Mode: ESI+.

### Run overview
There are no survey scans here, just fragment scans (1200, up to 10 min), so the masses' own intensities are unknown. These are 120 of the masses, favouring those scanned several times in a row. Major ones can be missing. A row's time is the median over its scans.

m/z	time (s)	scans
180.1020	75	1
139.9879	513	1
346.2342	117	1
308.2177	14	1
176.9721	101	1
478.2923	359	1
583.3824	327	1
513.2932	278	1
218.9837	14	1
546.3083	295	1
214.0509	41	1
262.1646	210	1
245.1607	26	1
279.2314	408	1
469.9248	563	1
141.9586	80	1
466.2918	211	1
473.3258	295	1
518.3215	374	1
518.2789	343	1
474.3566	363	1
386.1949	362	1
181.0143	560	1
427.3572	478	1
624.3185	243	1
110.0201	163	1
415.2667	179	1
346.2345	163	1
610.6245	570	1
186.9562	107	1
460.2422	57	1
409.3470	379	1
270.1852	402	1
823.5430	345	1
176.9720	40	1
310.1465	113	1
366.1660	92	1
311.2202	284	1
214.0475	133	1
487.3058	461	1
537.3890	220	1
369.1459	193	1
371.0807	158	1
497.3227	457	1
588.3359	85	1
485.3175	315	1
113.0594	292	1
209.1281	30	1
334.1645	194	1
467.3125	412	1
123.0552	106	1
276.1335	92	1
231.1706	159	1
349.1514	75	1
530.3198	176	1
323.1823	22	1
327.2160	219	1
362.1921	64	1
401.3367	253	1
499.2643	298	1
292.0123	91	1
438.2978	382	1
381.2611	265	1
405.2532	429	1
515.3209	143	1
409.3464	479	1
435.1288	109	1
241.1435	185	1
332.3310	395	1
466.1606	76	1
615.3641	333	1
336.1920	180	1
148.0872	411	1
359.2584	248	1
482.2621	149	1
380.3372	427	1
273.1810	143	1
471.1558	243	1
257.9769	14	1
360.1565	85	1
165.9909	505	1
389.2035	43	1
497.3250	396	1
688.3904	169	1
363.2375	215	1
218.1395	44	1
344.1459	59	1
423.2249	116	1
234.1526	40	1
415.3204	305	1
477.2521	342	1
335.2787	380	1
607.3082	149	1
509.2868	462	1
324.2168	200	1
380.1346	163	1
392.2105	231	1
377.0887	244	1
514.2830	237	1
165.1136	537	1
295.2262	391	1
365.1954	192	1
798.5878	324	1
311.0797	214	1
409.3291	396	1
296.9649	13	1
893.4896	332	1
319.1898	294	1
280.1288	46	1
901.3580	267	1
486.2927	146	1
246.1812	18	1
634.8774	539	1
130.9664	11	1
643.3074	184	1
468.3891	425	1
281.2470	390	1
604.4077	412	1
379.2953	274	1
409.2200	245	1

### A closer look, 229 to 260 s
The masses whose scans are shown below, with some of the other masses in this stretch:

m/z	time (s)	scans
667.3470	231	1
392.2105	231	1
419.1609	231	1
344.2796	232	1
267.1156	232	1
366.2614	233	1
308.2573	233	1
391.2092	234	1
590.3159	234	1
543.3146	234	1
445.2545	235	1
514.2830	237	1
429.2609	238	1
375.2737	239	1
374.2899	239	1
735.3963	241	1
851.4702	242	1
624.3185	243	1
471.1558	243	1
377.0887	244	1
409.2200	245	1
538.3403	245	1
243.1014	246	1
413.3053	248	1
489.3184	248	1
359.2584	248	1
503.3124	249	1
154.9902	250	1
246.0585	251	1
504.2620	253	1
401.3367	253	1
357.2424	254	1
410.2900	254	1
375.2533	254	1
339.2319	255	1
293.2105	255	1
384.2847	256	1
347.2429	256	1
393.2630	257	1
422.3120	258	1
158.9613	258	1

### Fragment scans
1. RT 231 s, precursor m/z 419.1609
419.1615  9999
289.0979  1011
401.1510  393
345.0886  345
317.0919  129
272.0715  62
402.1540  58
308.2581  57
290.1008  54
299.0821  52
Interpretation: Ion C19H28N2NaO5S+, likely [M+Na]+ of C19H28N2O5S; structure open. Estimated probability 0.96.
Ranked candidates for C19H28N2O5S [M+Na]+: CC(C)(CO)C(O)C(=O)NCCC(=O)NCCSC(=O)Cc1ccccc1 (in silico) 0.21 | other 0.79
Peaks: 419.1615 = C19H28N2NaO5S+ (precursor) | 401.1510 = C19H26N2NaO4S+ loss of H2O | 345.0886 = C15H18N2NaO4S+ loss of C4H10O | 317.0919 = C14H18N2NaO3S+ | 299.0821 = C14H16N2NaO2S+ | 289.0979 = C13H18N2NaO2S+ | 272.0715 = C13H15NNaO2S+

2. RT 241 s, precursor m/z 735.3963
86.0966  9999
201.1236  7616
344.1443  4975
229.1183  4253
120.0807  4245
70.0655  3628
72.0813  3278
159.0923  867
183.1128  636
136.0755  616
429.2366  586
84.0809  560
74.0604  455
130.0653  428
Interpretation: Ion C35H55N6O11+, likely [M+H]+ of C35H54N6O11; structure open. Estimated probability 0.97.
Peaks: 229.1183 = C10H17N2O4+ | 201.1236 = C9H17N2O3+ | 183.1128 = C9H15N2O2+ | 159.0923 = C10H11N2+ | 136.0755 = C8H10NO+ | 130.0653 = C9H8N+ | 120.0807 = C8H10N+ | 86.0966 = C5H12N+ | 84.0809 = C5H10N+ | 74.0604 = C3H8NO+ | 72.0813 = C4H10N+ | 70.0655 = C4H8N+

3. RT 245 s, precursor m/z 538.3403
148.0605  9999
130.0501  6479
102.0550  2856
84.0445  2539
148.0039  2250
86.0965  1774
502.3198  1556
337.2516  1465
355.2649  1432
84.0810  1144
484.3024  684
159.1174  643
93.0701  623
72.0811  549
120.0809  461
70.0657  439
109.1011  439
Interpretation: Ion C29H48NO8+, likely [M+H]+ of C29H47NO8; structure open. Estimated probability 0.91. Class: Steroids and steroid derivatives.
Peaks: 355.2649 = C24H35O2+ | 159.1174 = C12H15+ | 148.0605 = C5H10NO4+ | 130.0501 = C5H8NO3+ | 120.0809 = C8H10N+ | 109.1011 = C8H13+ | 102.0550 = C4H8NO2+ | 93.0701 = C7H9+ | 86.0965 = C5H12N+ | 84.0810 = C5H10N+ | 84.0445 = C4H6NO+ | 72.0811 = C4H10N+ | 70.0657 = C4H8N+

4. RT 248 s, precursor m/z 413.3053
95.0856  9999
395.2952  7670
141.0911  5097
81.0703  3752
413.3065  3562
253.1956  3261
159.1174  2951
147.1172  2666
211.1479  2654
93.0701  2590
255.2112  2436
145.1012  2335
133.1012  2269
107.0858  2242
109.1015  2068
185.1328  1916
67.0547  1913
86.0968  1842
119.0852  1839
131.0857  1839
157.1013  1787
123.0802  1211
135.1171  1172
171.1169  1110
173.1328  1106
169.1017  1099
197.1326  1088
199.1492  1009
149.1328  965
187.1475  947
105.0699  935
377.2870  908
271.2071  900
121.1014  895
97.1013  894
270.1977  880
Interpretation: Mass differences fit H2O to 395.2952. Low-mass fragments fit 173.1328 C13H17+, 171.1169 C13H15+, 169.1017 C13H13+, 159.1174 C12H15+, 157.1013 C12H13+, 149.1328 C11H17+, 147.1172 C11H15+, 145.1012 C11H13+, 135.1171 C10H15+, 133.1012 C10H13+, 131.0857 C10H11+, 121.1014 C9H13+, 119.0852 C9H11+, 109.1015 C8H13+, 107.0858 C8H11+, 105.0699 C8H9+, 97.1013 C7H13+, 95.0856 C7H11+, 93.0701 C7H9+, 86.0968 C5H12N+, 81.0703 C6H9+, 67.0547 C5H7+. Possible markers: 86.0968 (leucine or isoleucine immonium).

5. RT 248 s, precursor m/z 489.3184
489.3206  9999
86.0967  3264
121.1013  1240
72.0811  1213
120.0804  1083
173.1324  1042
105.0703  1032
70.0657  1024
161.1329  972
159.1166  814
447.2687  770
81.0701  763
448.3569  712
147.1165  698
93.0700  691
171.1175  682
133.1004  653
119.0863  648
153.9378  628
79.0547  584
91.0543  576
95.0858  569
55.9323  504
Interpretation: Low-mass fragments fit 173.1324 C13H17+, 171.1175 C13H15+, 161.1329 C12H17+, 159.1166 C12H15+, 147.1165 C11H15+, 133.1004 C10H13+, 121.1013 C9H13+, 120.0804 C8H10N+, 119.0863 C9H11+, 105.0703 C8H9+, 95.0858 C7H11+, 93.0700 C7H9+, 91.0543 C7H7+, 86.0967 C5H12N+, 81.0701 C6H9+, 79.0547 C6H7+, 72.0811 C4H10N+, 70.0657 C4H8N+. Possible markers: 120.0804 (phenylalanine immonium), 91.0543 (benzyl or tropylium), 86.0967 (leucine or isoleucine immonium). Ranked ion formulas (unconfirmed): C24H45N2O8+ 0.10.

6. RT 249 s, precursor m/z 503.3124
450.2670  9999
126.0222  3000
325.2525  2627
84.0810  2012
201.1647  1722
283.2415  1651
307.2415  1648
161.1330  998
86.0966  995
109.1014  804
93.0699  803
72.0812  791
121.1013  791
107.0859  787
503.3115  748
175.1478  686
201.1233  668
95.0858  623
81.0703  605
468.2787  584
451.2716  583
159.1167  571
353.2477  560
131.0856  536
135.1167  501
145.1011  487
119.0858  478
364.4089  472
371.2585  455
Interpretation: [M+NH4]+ of C25H43NO6S; best candidate, uncertain: CC(CC(=O)NCCS(=O)(=O)O)C1CCC2C3C(O)CC4CC(O)CCC4(C)C3CCC12C. Estimated probability 0.58. Class: Steroids and steroid derivatives.
Ranked candidates for C25H43NO6S [M+NH4]+: CC(CC(=O)NCCS(=O)(=O)O)C1CCC2C3C(O)CC4CC(O)CCC4(C)C3CCC12C 0.58 | CC(CC(=O)NCCS(=O)(=O)O)C1CCC2C1C(C)CC1C2C(O)CC2CC(O)CCC21C 0.08 | other 0.34
Peaks: 503.3115 = C25H47N2O6S+ (precursor) | 468.2787 = C25H42NO5S+ loss of H2O + NH3 | 450.2670 = C25H40NO4S+ loss of 2 H2O + NH3 | 371.2585 = C24H35O3+ | 325.2525 = C23H33O+ | 201.1647 = C15H21+ | 201.1233 = C9H17N2O3+ | 175.1478 = C13H19+ | 161.1330 = C12H17+ | 159.1167 = C12H15+ | 145.1011 = C11H13+ | 135.1167 = C10H15+ | 131.0856 = C10H11+ | 126.0222 = C2H8NO3S+ | 121.1013 = C9H13+ | 119.0858 = C9H11+ | 109.1014 = C8H13+ | 107.0859 = C8H11+ | 95.0858 = C7H11+ | 93.0699 = C7H9+ | 86.0966 = C5H12N+ | 84.0810 = C5H10N+ | 81.0703 = C6H9+ | 72.0812 = C4H10N+

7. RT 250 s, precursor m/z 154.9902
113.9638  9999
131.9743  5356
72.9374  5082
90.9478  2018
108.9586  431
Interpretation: Reads as inorganic or metal-containing ion. Estimated probability 0.80.

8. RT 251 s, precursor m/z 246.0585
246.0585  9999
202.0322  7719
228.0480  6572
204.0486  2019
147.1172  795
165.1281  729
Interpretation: Ion C13H12NO2S+, likely [M+H]+ of C13H11NO2S; structure open. Estimated probability 0.87.
Peaks: 246.0585 = C13H12NO2S+ (precursor) | 228.0480 = C13H10NOS+ loss of H2O | 204.0486 = C11H10NOS+ loss of C2H2O | 202.0322 = C11H8NOS+ loss of C2H4O

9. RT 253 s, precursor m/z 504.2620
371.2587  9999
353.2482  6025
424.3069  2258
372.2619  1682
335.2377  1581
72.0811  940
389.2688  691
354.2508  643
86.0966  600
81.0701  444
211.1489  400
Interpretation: Best ion formula, uncertain: C24H42NO8S+.

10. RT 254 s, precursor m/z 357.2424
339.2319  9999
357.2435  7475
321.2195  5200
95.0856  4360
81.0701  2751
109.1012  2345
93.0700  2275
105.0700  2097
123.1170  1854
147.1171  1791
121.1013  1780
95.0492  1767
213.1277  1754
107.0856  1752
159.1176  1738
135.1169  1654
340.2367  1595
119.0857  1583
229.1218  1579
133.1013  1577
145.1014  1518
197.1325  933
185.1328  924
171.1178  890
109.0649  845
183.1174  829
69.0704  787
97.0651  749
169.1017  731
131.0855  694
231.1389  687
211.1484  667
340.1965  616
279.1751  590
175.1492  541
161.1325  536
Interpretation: Composition C23H33O3+; not identified further. Estimated probability 0.99.
Peaks: 357.2435 = C23H33O3+ (precursor) | 339.2319 = C23H31O2+ loss of H2O | 279.1751 = C20H23O+ | 231.1389 = C15H19O2+ | 229.1218 = C15H17O2+ | 213.1277 = C15H17O+ | 211.1484 = C16H19+ | 197.1325 = C15H17+ | 185.1328 = C14H17+ | 183.1174 = C14H15+ | 175.1492 = C13H19+ | 171.1178 = C13H15+ | 169.1017 = C13H13+ | 161.1325 = C12H17+ | 159.1176 = C12H15+ | 147.1171 = C11H15+ | 145.1014 = C11H13+ | 135.1169 = C10H15+ | 133.1013 = C10H13+ | 131.0855 = C10H11+ | 123.1170 = C9H15+ | 121.1013 = C9H13+ | 119.0857 = C9H11+ | 109.1012 = C8H13+ | 109.0649 = C7H9O+ | 107.0856 = C8H11+ | 105.0700 = C8H9+ | 97.0651 = C6H9O+ | 95.0856 = C7H11+ | 95.0492 = C6H7O+ | 93.0700 = C7H9+ | 81.0701 = C6H9+ | 69.0704 = C5H9+

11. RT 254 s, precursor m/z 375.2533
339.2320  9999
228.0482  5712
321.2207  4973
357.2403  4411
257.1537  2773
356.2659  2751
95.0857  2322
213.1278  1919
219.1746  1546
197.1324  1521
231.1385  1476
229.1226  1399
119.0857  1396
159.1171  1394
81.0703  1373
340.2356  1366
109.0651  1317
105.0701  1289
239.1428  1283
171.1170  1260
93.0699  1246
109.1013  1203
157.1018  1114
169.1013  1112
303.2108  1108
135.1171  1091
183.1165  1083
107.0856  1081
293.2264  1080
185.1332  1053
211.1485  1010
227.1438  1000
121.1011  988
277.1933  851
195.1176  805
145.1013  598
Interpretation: Composition C23H35O4+; not identified further. Estimated probability 1.00.
Peaks: 339.2320 = C23H31O2+ loss of 2 H2O | 321.2207 = C23H29O+ loss of 3 H2O | 303.2108 = C23H27+ | 293.2264 = C22H29+ | 257.1537 = C17H21O2+ | 231.1385 = C15H19O2+ | 229.1226 = C15H17O2+ | 227.1438 = C16H19O+ | 219.1746 = C15H23O+ | 213.1278 = C15H17O+ | 211.1485 = C16H19+ | 197.1324 = C15H17+ | 195.1176 = C15H15+ | 185.1332 = C14H17+ | 183.1165 = C14H15+ | 171.1170 = C13H15+ | 169.1013 = C13H13+ | 159.1171 = C12H15+ | 157.1018 = C12H13+ | 145.1013 = C11H13+ | 135.1171 = C10H15+ | 121.1011 = C9H13+ | 119.0857 = C9H11+ | 109.1013 = C8H13+ | 109.0651 = C7H9O+ | 107.0856 = C8H11+ | 105.0701 = C8H9+ | 95.0857 = C7H11+ | 93.0699 = C7H9+ | 81.0703 = C6H9+

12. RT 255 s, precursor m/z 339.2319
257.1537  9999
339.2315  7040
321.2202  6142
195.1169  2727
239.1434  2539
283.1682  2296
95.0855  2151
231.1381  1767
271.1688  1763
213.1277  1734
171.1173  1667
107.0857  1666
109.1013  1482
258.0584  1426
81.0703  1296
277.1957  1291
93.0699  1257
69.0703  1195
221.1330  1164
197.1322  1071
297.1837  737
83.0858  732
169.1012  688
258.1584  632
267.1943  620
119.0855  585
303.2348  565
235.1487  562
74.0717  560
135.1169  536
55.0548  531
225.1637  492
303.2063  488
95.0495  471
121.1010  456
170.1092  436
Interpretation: Best ion formula, uncertain: C23H31O2+. Estimated probability 0.81.
Peaks: 339.2315 = C23H31O2+ (precursor) | 321.2202 = C23H29O+ loss of H2O | 297.1837 = C20H25O2+ loss of C3H6 | 283.1682 = C19H23O2+ loss of C4H8 | 277.1957 = C21H25+ loss of C2H6O2 | 271.1688 = C18H23O2+ loss of C5H8 | 257.1537 = C17H21O2+ loss of C6H10 | 239.1434 = C17H19O+ | 235.1487 = C18H19+ | 231.1381 = C15H19O2+ | 225.1637 = C17H21+ | 221.1330 = C17H17+ | 213.1277 = C15H17O+ | 197.1322 = C15H17+ | 195.1169 = C15H15+ | 171.1173 = C13H15+ | 169.1012 = C13H13+ | 135.1169 = C10H15+ | 121.1010 = C9H13+ | 119.0855 = C9H11+ | 109.1013 = C8H13+ | 107.0857 = C8H11+ | 95.0855 = C7H11+ | 95.0495 = C6H7O+ | 93.0699 = C7H9+ | 83.0858 = C6H11+ | 81.0703 = C6H9+ | 69.0703 = C5H9+ | 55.0548 = C4H7+

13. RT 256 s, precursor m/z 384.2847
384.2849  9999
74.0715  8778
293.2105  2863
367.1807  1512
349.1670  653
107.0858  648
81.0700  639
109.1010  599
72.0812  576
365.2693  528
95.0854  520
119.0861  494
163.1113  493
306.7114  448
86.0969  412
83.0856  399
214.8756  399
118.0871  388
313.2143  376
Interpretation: Best ion formula, uncertain: C20H38N3O4+. Estimated probability 0.51.
Peaks: 384.2849 = C20H38N3O4+ (precursor) | 293.2105 = C18H29O3+ loss of C2H9N3O | 163.1113 = C11H15O+ | 119.0861 = C9H11+ | 118.0871 = C5H12NO2+ | 109.1010 = C8H13+ | 107.0858 = C8H11+ | 95.0854 = C7H11+ | 86.0969 = C5H12N+ | 83.0856 = C6H11+ | 81.0700 = C6H9+ | 72.0812 = C4H10N+

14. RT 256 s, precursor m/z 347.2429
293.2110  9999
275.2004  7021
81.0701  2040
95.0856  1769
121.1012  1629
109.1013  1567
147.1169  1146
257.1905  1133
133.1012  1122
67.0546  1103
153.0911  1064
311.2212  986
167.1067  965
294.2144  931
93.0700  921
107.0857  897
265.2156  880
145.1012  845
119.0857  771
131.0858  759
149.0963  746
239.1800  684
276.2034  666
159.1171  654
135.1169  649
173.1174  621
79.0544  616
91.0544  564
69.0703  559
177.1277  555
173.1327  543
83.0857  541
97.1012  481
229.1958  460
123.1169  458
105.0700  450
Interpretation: Ion C18H35O6+, likely [M+H]+ of C18H34O6; structure open. Estimated probability 1.00. Class: Fatty Acyls.
Peaks: 311.2212 = C18H31O4+ loss of 2 H2O | 293.2110 = C18H29O3+ loss of 3 H2O | 275.2004 = C18H27O2+ | 265.2156 = C17H29O2+ | 257.1905 = C18H25O+ | 229.1958 = C17H25+ | 177.1277 = C12H17O+ | 173.1327 = C13H17+ | 173.1174 = C9H17O3+ | 167.1067 = C10H15O2+ | 159.1171 = C12H15+ | 153.0911 = C9H13O2+ | 149.0963 = C10H13O+ | 147.1169 = C11H15+ | 145.1012 = C11H13+ | 135.1169 = C10H15+ | 133.1012 = C10H13+ | 131.0858 = C10H11+ | 123.1169 = C9H15+ | 121.1012 = C9H13+ | 119.0857 = C9H11+ | 109.1013 = C8H13+ | 107.0857 = C8H11+ | 105.0700 = C8H9+ | 97.1012 = C7H13+ | 95.0856 = C7H11+ | 93.0700 = C7H9+ | 91.0544 = C7H7+ | 83.0857 = C6H11+ | 81.0701 = C6H9+ | 79.0544 = C6H7+ | 69.0703 = C5H9+ | 67.0546 = C5H7+

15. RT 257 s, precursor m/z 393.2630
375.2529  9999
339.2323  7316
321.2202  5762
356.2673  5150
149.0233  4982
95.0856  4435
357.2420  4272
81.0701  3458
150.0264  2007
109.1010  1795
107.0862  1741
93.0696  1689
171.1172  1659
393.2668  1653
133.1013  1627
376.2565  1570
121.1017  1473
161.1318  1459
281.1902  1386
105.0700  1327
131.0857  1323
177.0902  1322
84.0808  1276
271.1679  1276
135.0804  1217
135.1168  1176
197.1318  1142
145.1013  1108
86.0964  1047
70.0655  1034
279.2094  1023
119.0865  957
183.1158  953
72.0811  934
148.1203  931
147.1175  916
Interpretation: Mass differences fit H2O to 375.2529, 2 H2O to 357.2420, 3 H2O to 339.2323. Low-mass fragments fit 171.1172 C13H15+, 161.1318 C12H17+, 147.1175 C11H15+, 145.1013 C11H13+, 135.1168 C10H15+, 133.1013 C10H13+, 131.0857 C10H11+, 121.1017 C9H13+, 119.0865 C9H11+, 109.1010 C8H13+, 107.0862 C8H11+, 105.0700 C8H9+, 95.0856 C7H11+, 93.0696 C7H9+, 86.0964 C5H12N+, 84.0808 C5H10N+, 81.0701 C6H9+, 72.0811 C4H10N+, 70.0655 C4H8N+.

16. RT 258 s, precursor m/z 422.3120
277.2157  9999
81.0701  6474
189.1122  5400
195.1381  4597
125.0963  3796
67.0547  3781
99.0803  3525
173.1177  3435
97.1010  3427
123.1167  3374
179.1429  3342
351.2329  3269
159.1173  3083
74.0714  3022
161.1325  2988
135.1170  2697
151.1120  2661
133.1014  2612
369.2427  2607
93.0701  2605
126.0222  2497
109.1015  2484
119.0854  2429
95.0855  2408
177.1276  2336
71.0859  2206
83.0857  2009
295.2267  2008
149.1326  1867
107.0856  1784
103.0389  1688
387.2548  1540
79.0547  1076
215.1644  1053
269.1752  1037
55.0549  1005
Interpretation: Probably MG 18:1;O3, C21H40O7, as [M+NH4]+. Estimated probability 0.82.
Peaks: 295.2267 = C18H31O3+ | 277.2157 = C18H29O2+ | 215.1644 = C12H23O3+ | 195.1381 = C12H19O2+ | 189.1122 = C9H17O4+ | 179.1429 = C12H19O+ | 177.1276 = C12H17O+ | 173.1177 = C9H17O3+ | 161.1325 = C12H17+ | 159.1173 = C12H15+ | 151.1120 = C10H15O+ | 149.1326 = C11H17+ | 135.1170 = C10H15+ | 133.1014 = C10H13+ | 125.0963 = C8H13O+ | 123.1167 = C9H15+ | 119.0854 = C9H11+ | 109.1015 = C8H13+ | 107.0856 = C8H11+ | 103.0389 = C4H7O3+ | 99.0803 = C6H11O+ | 97.1010 = C7H13+ | 95.0855 = C7H11+ | 93.0701 = C7H9+ | 83.0857 = C6H11+ | 81.0701 = C6H9+ | 79.0547 = C6H7+ | 71.0859 = C5H11+ | 67.0547 = C5H7+ | 55.0549 = C4H7+

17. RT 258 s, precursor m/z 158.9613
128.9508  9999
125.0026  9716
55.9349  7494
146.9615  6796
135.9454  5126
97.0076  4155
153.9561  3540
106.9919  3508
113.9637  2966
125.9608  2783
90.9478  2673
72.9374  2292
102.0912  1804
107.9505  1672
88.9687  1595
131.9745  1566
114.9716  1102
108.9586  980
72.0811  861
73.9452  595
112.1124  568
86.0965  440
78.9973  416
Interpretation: Reads as salt cluster ion. Estimated probability 0.80.

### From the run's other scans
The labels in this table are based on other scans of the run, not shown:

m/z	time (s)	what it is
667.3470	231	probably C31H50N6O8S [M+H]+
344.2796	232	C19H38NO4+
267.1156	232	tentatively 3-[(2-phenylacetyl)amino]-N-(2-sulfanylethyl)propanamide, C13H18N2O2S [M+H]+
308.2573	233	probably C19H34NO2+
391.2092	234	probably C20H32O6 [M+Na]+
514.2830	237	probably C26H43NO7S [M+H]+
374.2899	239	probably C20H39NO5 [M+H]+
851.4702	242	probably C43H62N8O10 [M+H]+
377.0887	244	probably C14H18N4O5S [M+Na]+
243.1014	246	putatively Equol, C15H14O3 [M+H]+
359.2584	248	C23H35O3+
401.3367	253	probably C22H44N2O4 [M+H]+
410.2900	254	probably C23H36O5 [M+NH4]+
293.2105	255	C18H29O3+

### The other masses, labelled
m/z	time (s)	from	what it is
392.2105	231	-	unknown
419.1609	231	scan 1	probably C19H28N2O5S [M+Na]+
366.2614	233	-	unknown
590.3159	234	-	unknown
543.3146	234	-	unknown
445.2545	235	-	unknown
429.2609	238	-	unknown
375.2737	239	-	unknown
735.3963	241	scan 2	probably C35H54N6O11 [M+H]+
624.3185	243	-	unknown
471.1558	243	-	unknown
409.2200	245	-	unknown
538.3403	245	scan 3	probably C29H47NO8 [M+H]+
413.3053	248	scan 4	unknown
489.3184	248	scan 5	unknown
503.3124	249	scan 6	tentatively CC(CC(=O)NCCS(=O)(=O)O)C1CCC2C3C(O)CC4CC(O)CCC4(C)C3CCC12C, C25H43NO6S [M+NH4]+
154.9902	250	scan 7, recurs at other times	probably an inorganic or metal-containing ion (perhaps background, or a peak's tail)
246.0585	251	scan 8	probably C13H11NO2S [M+H]+
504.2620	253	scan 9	tentatively C24H42NO8S+
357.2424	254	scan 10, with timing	probably [M+H-2H2O]+ of the molecule that gives 410.2900 (C23H36O5)
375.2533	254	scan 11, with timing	probably [M+H-H2O]+ of the molecule that gives 410.2900 (C23H36O5)
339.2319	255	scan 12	tentatively C23H31O2+
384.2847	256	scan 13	tentatively C20H38N3O4+
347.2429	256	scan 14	probably C18H34O6 [M+H]+
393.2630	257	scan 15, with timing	probably [M+H]+ of the molecule that gives 410.2900 (C23H36O5)
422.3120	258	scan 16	likely MG 18:1;O3, C21H40O7 [M+NH4]+
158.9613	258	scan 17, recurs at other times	probably a salt cluster ion (perhaps background, or a peak's tail)

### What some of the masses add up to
- At 254 s, 4 masses probably come from one molecule, C23H36O5: 410.2900 [M+NH4]+, 393.2630 [M+H]+, 375.2533 [M+H-H2O]+ and 357.2424 [M+H-2H2O]+.